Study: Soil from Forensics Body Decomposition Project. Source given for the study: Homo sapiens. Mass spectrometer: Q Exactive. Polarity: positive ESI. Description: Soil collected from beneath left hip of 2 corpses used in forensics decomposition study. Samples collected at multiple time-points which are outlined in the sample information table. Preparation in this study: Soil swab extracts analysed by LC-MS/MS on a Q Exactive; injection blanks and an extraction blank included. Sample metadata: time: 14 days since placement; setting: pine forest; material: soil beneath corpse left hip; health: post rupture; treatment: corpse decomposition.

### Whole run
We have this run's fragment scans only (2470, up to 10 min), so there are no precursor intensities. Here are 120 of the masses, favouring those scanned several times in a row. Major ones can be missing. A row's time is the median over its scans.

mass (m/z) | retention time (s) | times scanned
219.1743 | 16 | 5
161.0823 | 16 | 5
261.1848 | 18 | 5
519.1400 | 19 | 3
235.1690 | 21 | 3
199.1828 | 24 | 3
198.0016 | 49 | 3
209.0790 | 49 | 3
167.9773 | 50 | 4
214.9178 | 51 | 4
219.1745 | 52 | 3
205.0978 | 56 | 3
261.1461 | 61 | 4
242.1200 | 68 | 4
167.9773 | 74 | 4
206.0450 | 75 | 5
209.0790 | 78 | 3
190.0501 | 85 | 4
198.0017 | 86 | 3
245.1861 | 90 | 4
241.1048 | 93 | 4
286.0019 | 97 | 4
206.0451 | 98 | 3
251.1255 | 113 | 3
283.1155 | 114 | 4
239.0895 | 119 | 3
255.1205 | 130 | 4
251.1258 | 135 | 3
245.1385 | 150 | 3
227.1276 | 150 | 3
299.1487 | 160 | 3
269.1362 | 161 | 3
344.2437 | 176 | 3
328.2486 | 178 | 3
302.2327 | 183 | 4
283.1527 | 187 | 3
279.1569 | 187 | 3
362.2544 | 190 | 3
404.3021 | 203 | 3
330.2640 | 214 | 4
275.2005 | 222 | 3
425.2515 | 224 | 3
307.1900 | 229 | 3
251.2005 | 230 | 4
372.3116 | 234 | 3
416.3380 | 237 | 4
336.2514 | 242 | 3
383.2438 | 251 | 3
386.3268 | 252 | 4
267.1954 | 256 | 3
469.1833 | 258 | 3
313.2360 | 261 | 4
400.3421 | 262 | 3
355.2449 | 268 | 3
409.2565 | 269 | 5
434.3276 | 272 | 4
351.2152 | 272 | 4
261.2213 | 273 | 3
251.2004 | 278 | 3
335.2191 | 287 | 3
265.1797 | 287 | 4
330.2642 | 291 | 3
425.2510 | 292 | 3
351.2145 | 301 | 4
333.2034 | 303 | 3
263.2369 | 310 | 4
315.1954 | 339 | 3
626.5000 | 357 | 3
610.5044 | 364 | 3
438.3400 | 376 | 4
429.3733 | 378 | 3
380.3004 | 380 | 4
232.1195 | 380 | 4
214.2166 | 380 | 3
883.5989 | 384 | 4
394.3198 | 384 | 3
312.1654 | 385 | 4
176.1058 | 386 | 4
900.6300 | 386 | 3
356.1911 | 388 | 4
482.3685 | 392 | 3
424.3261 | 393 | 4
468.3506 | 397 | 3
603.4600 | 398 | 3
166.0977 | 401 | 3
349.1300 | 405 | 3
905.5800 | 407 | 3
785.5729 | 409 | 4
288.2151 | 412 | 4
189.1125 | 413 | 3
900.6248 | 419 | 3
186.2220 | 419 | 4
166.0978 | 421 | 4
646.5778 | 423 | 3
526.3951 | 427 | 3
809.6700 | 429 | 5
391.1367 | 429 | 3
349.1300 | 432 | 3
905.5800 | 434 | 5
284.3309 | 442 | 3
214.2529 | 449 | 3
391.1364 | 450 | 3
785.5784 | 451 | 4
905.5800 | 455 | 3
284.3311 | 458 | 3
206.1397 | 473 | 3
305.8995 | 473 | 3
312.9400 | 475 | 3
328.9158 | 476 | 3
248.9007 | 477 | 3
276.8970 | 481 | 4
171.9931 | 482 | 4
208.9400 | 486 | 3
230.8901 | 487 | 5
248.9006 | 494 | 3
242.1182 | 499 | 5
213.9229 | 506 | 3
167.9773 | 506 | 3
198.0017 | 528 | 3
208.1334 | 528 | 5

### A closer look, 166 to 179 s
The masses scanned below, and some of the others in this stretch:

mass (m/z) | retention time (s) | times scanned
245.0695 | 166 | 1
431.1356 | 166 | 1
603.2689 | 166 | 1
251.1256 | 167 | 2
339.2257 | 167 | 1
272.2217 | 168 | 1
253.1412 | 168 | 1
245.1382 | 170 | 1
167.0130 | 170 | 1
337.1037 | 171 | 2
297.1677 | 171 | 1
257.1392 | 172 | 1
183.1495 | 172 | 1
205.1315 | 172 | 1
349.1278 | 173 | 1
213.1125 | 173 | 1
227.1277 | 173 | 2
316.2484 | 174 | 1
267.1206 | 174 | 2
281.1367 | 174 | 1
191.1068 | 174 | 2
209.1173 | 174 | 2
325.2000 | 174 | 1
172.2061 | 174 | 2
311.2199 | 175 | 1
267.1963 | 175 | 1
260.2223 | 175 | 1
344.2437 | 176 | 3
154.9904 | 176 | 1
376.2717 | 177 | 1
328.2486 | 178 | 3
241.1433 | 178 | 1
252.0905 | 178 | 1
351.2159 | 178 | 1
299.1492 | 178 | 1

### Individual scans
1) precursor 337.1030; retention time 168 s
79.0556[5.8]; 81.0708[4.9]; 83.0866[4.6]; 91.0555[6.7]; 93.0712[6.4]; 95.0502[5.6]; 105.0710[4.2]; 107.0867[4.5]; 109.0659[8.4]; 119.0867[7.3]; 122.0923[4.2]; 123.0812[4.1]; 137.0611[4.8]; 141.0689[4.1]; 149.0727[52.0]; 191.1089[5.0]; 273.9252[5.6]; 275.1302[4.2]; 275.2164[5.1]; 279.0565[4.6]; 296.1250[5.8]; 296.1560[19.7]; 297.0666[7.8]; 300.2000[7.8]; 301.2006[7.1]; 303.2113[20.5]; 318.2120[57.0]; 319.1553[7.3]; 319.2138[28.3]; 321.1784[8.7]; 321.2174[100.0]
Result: Small ions: 119.0867 C9H11+, 109.0659 C7H9O+, 95.0502 C6H7O+.

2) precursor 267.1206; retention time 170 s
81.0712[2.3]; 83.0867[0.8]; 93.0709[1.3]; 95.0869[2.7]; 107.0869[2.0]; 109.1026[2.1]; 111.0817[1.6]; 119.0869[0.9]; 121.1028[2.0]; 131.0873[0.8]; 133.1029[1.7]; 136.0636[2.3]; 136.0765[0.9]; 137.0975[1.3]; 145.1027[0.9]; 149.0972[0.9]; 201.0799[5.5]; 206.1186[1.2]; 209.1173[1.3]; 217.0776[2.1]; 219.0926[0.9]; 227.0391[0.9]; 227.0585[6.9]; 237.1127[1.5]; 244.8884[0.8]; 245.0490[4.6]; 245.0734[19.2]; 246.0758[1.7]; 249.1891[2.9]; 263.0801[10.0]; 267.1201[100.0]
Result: Tentative composition C12H20NaO5+. This ion alone may not settle the call.

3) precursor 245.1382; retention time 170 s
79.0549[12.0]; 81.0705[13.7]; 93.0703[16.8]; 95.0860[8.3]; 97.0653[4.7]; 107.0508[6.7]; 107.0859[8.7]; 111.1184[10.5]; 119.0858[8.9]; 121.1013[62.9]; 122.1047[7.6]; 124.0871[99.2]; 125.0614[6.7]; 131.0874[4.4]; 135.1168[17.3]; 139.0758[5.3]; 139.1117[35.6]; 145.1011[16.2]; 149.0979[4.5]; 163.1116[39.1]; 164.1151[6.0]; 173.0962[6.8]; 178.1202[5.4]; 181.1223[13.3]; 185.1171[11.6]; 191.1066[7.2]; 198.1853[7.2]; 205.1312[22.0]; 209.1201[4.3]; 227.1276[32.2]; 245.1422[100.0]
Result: Neutral losses: H2O to 227.1276, C2H4O2 to 185.1171, CH2O2 + H2O to 181.1223. Small ions: 107.0859 C8H11+, 95.0860 C7H11+, 93.0703 C7H9+, 81.0705 C6H9+, 79.0549 C6H7+.

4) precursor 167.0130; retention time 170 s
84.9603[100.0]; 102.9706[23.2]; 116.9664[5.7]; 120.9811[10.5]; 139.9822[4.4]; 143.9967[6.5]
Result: Likely inorganic or metal-containing ion.

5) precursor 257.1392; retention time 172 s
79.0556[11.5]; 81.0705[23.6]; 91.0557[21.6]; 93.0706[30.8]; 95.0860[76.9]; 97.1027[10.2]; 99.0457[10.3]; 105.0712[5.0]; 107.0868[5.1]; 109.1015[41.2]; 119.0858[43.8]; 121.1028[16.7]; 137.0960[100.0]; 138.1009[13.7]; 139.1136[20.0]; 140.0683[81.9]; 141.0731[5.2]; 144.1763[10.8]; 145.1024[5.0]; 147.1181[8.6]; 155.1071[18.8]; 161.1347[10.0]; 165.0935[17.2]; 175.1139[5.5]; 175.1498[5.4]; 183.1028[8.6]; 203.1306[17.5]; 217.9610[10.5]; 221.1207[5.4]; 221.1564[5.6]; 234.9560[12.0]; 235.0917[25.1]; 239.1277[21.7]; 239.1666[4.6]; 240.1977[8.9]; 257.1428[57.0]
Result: Neutral losses: C6H10O5 to 95.0860. Small ions: 147.1181 C11H15+, 119.0858 C9H11+, 109.1015 C8H13+, 107.0868 C8H11+, 95.0860 C7H11+, 93.0706 C7H9+, 81.0705 C6H9+.

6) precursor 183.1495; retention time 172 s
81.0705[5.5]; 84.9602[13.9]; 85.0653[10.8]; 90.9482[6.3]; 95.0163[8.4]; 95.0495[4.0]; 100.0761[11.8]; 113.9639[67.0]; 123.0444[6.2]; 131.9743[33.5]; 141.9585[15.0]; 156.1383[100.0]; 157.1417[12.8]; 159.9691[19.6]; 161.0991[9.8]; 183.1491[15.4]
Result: The ion is C10H19N2O+. This scan alone may not settle the call. Some main peaks are unassigned, so the spectrum may be mixed.

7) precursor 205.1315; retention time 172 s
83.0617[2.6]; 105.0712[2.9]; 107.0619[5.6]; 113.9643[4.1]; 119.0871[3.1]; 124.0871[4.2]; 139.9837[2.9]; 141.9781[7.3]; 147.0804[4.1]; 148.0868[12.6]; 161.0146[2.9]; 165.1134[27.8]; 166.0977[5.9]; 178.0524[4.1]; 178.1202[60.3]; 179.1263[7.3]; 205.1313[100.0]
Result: Ion C10H18N2NaO+, likely [M+Na]+ of C10H18N2O; structure open. This ion alone may not settle the call.
Peak formulas, by exact mass: 178.1202 C9H17NNaO+ (loss of HCN); 205.1313 C10H18N2NaO+ (precursor)

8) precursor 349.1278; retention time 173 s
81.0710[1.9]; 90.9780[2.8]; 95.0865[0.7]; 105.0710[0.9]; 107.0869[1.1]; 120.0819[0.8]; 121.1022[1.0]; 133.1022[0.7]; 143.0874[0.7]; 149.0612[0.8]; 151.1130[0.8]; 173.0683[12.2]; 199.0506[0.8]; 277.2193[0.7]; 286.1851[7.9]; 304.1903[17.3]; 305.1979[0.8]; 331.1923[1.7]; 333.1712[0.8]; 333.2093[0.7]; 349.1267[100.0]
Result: Tentative composition C18H21O7+. The call may need more than this one scan.

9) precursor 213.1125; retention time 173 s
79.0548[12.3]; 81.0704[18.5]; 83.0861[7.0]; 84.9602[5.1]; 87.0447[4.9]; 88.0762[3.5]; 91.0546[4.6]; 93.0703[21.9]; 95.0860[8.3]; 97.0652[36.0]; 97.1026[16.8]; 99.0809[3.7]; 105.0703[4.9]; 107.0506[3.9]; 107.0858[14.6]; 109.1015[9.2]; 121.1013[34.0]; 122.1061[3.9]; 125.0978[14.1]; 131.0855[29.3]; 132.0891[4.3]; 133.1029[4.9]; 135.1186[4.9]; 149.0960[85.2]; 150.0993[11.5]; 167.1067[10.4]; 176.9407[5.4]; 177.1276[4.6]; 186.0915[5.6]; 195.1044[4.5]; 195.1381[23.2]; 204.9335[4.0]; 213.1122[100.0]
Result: Ion C11H17O4+, likely [M+H]+ of C11H16O4; structure open.
Peak formulas, by exact mass: 79.0548 C6H7+; 81.0704 C6H9+; 83.0861 C6H11+; 87.0447 C4H7O2+; 91.0546 C7H7+; 93.0703 C7H9+; 95.0860 C7H11+; 97.0652 C6H9O+; 99.0809 C6H11O+; 105.0703 C8H9+; 107.0858 C8H11+; 109.1015 C8H13+; 131.0855 C10H11+; 149.0960 C10H13O+ (loss of CH2O2 + H2O); 167.1067 C10H15O2+ (loss of CH2O2); 213.1122 C11H17O4+ (precursor)

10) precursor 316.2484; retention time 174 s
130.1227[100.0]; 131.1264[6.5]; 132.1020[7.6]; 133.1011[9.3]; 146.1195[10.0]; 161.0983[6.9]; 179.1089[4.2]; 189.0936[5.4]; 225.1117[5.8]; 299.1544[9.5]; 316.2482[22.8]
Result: Tentative composition C17H34NO4+. The call may need more than this one scan.

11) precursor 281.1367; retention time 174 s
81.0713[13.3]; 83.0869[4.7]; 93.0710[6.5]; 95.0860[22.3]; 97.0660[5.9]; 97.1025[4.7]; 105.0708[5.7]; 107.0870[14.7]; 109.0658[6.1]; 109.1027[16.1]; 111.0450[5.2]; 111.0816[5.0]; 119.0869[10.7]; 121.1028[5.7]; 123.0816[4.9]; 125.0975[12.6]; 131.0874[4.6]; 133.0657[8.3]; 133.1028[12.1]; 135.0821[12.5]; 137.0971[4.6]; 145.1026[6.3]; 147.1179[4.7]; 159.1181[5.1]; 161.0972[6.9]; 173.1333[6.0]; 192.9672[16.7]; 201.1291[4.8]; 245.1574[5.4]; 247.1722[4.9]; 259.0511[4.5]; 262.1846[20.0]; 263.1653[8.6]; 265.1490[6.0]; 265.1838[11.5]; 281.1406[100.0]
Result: Tentative composition C15H21O5+. This scan alone may not settle the call.

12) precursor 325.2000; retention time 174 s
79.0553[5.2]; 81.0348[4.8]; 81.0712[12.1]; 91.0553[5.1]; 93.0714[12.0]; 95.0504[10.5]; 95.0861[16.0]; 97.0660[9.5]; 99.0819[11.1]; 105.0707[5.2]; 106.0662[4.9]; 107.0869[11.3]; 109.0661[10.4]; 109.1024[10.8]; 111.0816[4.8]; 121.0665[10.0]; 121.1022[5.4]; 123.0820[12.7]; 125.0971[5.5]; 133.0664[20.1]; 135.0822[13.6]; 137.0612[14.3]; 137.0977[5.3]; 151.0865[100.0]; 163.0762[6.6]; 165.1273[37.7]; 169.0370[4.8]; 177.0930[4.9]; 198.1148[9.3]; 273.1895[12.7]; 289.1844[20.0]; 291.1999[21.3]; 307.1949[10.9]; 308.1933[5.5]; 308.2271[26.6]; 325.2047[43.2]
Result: Small ions: 125.0971 C8H13O+, 109.1024 C8H13+, 105.0707 C8H9+, 97.0660 C6H9O+, 95.0861 C7H11+, 91.0553 C7H7+, 79.0553 C6H7+.

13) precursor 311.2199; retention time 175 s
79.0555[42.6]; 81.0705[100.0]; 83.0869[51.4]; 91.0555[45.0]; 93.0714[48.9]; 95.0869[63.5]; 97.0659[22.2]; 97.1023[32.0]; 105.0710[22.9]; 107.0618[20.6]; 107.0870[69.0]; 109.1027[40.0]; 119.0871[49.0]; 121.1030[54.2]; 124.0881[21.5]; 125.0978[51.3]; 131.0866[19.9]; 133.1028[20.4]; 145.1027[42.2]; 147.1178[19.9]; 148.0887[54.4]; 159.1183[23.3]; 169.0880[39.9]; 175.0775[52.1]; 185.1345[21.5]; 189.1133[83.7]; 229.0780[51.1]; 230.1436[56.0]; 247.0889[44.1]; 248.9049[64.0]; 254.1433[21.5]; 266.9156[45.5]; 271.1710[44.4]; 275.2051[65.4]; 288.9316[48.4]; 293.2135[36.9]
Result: Small ions: 105.0710 C8H9+, 97.1023 C7H13+, 97.0659 C6H9O+, 81.0705 C6H9+.

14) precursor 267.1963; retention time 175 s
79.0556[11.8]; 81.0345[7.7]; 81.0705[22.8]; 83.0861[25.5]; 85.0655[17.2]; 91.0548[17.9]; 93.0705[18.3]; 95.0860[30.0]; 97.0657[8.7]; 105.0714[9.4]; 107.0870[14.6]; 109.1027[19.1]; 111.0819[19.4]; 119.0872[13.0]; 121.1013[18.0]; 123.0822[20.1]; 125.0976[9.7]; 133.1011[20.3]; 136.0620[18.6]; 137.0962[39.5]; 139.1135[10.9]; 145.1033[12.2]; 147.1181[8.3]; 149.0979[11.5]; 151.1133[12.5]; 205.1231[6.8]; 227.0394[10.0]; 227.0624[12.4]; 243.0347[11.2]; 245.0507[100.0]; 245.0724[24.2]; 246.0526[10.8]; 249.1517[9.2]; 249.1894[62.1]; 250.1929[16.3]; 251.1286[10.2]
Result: Small ions: 147.1181 C11H15+, 97.0657 C6H9O+, 95.0860 C7H11+, 93.0705 C7H9+, 91.0548 C7H7+, 85.0655 C5H9O+, 83.0861 C6H11+, 81.0705 C6H9+, 81.0345 C5H5O+. Possible markers: 91.0548 (benzyl or tropylium).

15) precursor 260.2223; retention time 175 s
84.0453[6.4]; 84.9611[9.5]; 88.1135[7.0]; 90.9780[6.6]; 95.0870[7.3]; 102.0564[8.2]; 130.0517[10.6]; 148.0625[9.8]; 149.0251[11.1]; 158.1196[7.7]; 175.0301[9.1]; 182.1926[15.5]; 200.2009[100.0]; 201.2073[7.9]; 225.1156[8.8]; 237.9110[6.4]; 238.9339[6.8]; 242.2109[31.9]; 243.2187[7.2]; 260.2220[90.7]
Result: Neutral losses: C2H4O2 to 200.2009. Tentative formulas, best first: C14H30NO3+, score 0.83. If right, neutral C14H29NO3, [M+H]+. Under C14H30NO3+: peaks explained: 242.2109 C14H28NO2+, 200.2009 C12H26NO+, 84.0453 C4H6NO+.

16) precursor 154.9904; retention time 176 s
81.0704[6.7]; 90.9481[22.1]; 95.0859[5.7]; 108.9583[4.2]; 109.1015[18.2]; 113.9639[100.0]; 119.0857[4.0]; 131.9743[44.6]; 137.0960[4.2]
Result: Likely iron adduct ion: FeC4H7N2O+.

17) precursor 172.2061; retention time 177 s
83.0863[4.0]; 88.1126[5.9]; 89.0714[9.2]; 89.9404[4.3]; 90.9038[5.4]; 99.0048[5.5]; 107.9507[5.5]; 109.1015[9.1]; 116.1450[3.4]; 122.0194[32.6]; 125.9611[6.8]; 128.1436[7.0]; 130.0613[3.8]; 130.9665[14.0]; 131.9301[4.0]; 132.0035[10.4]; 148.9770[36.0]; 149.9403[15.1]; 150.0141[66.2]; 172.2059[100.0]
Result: Tentative composition C11H26N+. Some main peaks are unassigned, so the spectrum may be mixed.

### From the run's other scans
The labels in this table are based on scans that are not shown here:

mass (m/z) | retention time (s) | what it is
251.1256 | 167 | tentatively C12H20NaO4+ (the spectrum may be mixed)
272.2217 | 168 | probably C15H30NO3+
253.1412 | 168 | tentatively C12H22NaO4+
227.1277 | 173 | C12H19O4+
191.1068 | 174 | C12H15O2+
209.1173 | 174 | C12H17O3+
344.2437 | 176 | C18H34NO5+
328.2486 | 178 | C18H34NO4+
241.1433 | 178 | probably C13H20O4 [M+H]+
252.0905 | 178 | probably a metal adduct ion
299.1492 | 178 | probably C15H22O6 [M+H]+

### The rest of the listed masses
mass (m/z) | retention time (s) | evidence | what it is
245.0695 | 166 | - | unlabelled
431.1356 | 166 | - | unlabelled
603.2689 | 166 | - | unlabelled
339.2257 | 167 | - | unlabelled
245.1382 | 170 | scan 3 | unlabelled
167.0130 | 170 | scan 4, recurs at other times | probably an inorganic or metal-containing ion (perhaps background, or a peak's tail)
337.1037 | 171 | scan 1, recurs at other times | unlabelled (perhaps background, or a peak's tail)
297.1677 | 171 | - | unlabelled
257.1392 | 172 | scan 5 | unlabelled
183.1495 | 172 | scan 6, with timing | probably [M+H]+ of the molecule that gives 205.1315 (C10H18N2O)
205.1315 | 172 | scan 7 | probably C10H18N2O [M+Na]+
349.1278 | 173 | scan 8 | tentatively C18H21O7+
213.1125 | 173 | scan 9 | probably C11H16O4 [M+H]+
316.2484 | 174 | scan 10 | tentatively C17H34NO4+
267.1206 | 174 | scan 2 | tentatively C12H20NaO5+
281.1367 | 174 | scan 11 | tentatively C15H21O5+
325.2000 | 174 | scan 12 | unlabelled
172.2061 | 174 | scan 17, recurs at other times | tentatively C11H26N+ (the spectrum may be mixed) (perhaps background, or a peak's tail)
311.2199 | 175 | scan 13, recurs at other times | unlabelled (perhaps background, or a peak's tail)
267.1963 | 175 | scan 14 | unlabelled
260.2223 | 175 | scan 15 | unlabelled
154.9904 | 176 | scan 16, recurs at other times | probably an iron adduct ion (perhaps background, or a peak's tail)
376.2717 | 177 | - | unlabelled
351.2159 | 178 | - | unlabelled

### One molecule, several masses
- At 172 s, 2 masses probably come from one molecule, C10H18N2O: 205.1315 [M+Na]+ and 183.1495 [M+H]+.